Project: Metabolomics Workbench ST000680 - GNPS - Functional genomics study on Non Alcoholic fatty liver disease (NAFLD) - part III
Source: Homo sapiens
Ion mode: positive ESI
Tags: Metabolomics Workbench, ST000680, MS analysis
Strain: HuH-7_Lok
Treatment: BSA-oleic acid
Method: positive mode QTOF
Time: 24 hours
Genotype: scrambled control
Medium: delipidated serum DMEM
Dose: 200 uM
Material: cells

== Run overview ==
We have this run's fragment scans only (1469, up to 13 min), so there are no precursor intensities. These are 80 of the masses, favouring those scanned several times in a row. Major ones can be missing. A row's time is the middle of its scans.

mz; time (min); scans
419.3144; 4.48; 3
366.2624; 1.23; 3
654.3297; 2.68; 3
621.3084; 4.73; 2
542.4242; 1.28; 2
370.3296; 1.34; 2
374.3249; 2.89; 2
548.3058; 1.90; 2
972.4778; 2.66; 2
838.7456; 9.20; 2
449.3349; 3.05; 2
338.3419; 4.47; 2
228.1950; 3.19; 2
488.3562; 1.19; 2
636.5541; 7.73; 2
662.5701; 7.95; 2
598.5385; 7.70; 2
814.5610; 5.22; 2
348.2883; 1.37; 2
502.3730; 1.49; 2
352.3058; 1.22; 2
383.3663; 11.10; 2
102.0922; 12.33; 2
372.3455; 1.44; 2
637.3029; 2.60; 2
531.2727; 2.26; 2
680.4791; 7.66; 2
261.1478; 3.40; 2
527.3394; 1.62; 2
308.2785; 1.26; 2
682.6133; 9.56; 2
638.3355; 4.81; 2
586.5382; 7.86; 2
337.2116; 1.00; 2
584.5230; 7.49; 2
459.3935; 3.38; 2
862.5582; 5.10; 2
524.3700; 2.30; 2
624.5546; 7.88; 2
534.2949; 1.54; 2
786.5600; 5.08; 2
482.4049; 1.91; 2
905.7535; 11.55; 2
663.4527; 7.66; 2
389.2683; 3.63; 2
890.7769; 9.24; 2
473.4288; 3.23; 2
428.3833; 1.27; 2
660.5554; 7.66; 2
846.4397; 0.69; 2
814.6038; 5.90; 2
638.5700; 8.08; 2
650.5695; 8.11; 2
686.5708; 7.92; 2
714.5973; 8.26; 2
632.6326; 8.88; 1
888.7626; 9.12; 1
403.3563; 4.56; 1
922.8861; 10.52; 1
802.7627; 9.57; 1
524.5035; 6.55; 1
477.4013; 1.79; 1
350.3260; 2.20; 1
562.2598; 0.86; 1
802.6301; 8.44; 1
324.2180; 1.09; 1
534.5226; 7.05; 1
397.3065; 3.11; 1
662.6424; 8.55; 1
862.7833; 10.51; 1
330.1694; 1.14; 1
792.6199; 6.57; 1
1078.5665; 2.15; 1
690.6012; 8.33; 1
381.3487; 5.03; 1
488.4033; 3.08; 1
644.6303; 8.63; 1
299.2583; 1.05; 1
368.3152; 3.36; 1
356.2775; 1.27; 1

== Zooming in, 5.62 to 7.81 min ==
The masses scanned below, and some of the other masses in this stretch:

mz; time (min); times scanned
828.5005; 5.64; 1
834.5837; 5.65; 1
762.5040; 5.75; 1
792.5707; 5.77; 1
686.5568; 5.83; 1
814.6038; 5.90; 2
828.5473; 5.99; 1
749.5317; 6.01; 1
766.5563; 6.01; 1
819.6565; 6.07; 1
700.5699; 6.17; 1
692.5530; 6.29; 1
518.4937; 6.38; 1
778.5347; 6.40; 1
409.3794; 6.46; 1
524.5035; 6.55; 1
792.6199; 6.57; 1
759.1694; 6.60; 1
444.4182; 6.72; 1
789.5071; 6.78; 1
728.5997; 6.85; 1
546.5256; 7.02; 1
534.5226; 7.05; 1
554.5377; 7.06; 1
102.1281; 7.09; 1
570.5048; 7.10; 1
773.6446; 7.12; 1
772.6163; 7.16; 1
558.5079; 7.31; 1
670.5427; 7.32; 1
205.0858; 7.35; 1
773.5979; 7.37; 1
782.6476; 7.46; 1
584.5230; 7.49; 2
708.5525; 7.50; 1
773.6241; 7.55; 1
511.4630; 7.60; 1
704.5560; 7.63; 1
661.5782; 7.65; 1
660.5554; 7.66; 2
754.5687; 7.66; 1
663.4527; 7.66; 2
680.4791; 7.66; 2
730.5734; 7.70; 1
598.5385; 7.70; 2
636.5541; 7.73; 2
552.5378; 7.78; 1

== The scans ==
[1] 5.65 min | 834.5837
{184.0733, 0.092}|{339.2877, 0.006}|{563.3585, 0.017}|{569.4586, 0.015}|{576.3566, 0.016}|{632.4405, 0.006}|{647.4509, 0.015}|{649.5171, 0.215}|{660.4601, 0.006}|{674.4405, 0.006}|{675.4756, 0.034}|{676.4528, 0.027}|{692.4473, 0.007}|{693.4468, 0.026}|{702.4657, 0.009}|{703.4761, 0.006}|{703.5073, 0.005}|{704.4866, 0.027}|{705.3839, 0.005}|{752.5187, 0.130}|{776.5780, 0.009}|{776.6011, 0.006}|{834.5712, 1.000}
Tentative composition C44H85NO11P+. This ion alone may not settle the call.
Peaks: 184.0733 C5H15NO4P+; 647.4509 C31H68O11P+; 676.4528 C35H67NO9P+; 702.4657 C37H69NO9P+; 704.4866 C37H71NO9P+; 776.5780 C42H83NO9P+ (C2H2O2 lost)

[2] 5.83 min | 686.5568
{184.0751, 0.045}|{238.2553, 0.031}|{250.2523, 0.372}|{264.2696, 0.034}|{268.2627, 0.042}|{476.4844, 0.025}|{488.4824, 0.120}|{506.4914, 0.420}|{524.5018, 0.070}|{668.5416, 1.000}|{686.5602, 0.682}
Tentatively the lipid HexCer 33:1;O2 (C39H75NO8, [M+H]+).
Peaks: 184.0751 C12H10NO+; 250.2523 C17H32N+; 268.2627 C17H34NO+; 488.4824 C33H62NO+; 506.4914 C33H64NO2+; 524.5018 C33H66NO3+; 668.5416 C39H74NO7+ (H2O lost); 686.5602 C39H76NO8+ (precursor)

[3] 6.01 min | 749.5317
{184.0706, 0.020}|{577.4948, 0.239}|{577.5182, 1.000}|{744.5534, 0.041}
C40H78O10P+; most likely C40H77O10P as [M+H]+. No structure assigned. Likely class: Glycerophospholipids.
Peaks: 577.4948 C33H70O5P+; 577.5182 C37H69O4+

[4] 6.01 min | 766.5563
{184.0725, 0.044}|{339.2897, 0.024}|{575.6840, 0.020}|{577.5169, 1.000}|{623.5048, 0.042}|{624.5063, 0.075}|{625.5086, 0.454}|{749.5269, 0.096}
Appears at about the same time as scan 3, and together they fit one molecule, C40H77O10P, as [M+H]+ there and [M+NH4]+ here. PG 34:1, C40H77O10P, [M+NH4]+; phosphatidylglycerol (or its isomer BMP) by its class-specific fragments.
Peaks: 577.5169 C37H69O4+

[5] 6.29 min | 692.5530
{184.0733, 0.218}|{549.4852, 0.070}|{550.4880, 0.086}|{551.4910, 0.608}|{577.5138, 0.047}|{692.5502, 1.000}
Tentative formulas, best first: C38H79NO7P+, score 0.21.

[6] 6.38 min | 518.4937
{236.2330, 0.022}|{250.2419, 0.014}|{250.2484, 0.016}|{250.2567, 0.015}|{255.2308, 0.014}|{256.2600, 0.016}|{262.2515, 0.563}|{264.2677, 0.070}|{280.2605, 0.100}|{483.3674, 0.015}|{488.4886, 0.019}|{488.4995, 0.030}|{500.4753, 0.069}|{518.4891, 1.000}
Tentative formulas, best first: C34H64NO2+, score 0.50.

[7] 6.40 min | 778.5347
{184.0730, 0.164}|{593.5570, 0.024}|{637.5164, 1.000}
Ion formula C44H77NO8P+; adduct and structure open.

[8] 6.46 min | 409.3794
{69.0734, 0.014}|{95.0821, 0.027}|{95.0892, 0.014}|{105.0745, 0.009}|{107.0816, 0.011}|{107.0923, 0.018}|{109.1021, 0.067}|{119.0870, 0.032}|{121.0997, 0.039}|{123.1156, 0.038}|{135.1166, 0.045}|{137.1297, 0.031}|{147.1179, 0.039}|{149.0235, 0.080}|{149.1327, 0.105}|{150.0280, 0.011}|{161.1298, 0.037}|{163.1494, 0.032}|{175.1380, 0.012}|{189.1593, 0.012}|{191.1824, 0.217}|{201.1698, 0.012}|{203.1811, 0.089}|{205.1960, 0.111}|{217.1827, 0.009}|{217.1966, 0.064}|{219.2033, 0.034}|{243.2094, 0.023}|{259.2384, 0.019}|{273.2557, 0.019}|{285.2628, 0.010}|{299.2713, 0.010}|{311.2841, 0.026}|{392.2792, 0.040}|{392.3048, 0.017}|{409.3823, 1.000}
The ion at 205.1960 would be the monomer if this is a proton-bound dimer. By mass alone: 149.1327 C11H17+, 135.1166 C10H15+.

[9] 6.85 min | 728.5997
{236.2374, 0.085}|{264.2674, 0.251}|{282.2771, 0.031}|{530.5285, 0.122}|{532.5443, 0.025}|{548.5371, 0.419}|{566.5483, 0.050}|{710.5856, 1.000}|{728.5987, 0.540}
Ion formula C42H82NO8+; adduct and structure open.

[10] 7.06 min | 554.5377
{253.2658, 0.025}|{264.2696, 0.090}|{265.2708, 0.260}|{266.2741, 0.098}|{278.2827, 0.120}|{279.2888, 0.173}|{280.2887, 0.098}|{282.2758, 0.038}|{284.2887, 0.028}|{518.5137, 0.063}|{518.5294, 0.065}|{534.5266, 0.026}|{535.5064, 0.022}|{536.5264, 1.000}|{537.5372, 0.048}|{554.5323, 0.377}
Tentative composition C35H70NO3+. The selected precursor is its M+2 isotope peak.

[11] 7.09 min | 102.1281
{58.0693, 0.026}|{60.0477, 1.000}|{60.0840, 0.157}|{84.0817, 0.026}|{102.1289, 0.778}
Tentative composition C6H16N+.

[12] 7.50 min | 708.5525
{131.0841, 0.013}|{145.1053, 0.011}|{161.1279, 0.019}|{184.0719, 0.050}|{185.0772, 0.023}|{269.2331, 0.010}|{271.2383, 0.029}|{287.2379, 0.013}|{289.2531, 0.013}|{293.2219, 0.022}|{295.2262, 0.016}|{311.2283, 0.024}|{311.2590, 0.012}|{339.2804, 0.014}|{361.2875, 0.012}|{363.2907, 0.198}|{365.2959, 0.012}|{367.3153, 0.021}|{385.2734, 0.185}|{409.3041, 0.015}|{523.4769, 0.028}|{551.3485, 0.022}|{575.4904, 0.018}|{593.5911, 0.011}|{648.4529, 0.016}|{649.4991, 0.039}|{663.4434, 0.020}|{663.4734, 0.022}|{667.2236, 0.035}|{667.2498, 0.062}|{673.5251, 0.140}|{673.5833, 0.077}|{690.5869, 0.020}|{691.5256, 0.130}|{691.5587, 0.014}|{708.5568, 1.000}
Tentative composition C45H74NO5+. Likely class: Glycerolipids.
Peaks: 287.2379 C20H31O+; 289.2531 C20H33O+; 295.2262 C18H31O3+; 311.2590 C19H35O3+; 361.2875 C27H37+; 363.2907 C23H39O3+; 385.2734 C25H37O3+; 523.4769 C36H61NO+•; 691.5256 C45H71O5+ (NH3 lost); 708.5568 C45H74NO5+ (precursor)

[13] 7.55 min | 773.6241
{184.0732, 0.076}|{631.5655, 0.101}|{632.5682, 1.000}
Tentatively the lipid HexCer 37:2;O3 (C43H81NO9, [M+NH4]+).
Peaks: 631.5655 C41H75O4+

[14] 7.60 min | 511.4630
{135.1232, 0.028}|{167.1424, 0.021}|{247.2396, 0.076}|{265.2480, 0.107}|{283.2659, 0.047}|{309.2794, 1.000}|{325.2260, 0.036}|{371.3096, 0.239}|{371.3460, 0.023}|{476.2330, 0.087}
Tentative formulas, best first: C32H64O2P+, score 0.08.

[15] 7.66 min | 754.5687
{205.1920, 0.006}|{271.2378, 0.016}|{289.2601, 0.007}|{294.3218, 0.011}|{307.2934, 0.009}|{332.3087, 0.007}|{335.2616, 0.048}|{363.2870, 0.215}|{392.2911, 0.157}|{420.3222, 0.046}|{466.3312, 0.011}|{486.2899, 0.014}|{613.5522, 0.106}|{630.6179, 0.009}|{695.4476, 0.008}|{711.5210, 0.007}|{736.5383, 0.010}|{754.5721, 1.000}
Tentatively the lipid PE O-38:4 (C43H80NO7P, [M+H]+).
Peaks: 335.2616 C24H33N+•; 363.2870 C23H39O3+; 392.2911 C20H43NO4P+; 420.3222 C22H47NO4P+; 466.3312 C23H49NO6P+; 613.5522 C41H73O3+; 630.6179 C42H80NO2+; 754.5721 C43H81NO7P+ (precursor)

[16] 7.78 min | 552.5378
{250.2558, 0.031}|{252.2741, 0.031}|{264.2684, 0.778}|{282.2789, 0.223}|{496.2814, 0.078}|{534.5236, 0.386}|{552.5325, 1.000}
Probably Cer 35:1;O2, C35H69NO3, as [M+H]+.
Peaks: 264.2684 C18H34N+; 282.2789 C18H36NO+; 534.5236 C35H68NO2+ (H2O lost); 552.5325 C35H70NO3+ (precursor)

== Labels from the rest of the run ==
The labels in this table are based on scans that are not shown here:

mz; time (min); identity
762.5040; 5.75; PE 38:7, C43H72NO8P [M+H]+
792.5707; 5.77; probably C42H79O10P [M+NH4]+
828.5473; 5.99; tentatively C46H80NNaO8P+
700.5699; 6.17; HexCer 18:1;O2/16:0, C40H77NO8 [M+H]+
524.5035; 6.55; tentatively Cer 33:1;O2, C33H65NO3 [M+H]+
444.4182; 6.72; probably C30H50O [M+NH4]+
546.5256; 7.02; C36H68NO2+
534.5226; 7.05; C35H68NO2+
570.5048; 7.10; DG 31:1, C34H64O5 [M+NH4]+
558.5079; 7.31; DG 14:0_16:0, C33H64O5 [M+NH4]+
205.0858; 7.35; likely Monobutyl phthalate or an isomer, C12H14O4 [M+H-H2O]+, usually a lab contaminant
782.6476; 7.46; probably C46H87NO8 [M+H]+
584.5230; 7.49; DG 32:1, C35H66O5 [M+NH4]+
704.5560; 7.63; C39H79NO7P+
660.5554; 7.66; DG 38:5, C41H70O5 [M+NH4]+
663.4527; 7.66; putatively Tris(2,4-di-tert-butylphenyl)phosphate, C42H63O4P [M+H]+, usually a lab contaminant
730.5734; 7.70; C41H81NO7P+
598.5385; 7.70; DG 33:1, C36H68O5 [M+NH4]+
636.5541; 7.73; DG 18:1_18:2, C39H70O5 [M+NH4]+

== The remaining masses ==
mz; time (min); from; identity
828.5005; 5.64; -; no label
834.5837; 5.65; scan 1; tentatively C44H85NO11P+
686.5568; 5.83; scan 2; tentatively HexCer 33:1;O2, C39H75NO8 [M+H]+
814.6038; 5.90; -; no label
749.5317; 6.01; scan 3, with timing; probably [M+H]+ of the molecule that gives 766.5563 (PG 34:1 or its isomer BMP)
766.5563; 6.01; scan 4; PG 34:1 or its isomer BMP, C40H77O10P [M+NH4]+
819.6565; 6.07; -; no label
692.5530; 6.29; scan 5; no label
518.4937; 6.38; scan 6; no label
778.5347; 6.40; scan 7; probably C44H77NO8P+
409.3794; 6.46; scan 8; no label
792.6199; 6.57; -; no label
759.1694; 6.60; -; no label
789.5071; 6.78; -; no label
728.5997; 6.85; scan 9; probably C42H82NO8+
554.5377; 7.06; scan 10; perhaps an isotope peak of C35H70NO3+
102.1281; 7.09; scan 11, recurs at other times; tentatively C6H16N+ (perhaps background, or a peak's tail)
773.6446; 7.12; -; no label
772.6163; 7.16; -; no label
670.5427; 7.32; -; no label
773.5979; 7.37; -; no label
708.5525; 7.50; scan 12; tentatively C45H74NO5+
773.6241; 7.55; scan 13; tentatively HexCer 37:2;O3, C43H81NO9 [M+NH4]+
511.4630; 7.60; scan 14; no label
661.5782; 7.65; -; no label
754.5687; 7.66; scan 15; tentatively PE O-38:4, C43H80NO7P [M+H]+
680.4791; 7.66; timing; probably [M+NH4]+ of the molecule that gives 663.4527 (putatively Tris(2,4-di-tert-butylphenyl)phosphate), usually a lab contaminant
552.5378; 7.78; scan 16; likely Cer 35:1;O2, C35H69NO3 [M+H]+

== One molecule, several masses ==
- At 6.01 min, 2 masses probably come from one molecule, PG 34:1 or its isomer BMP (C40H77O10P): 766.5563 [M+NH4]+ and 749.5317 [M+H]+.
- At 7.66 min, 2 masses probably come from one molecule, putatively Tris(2,4-di-tert-butylphenyl)phosphate (C42H63O4P), usually a lab contaminant: 663.4527 [M+H]+ and 680.4791 [M+NH4]+.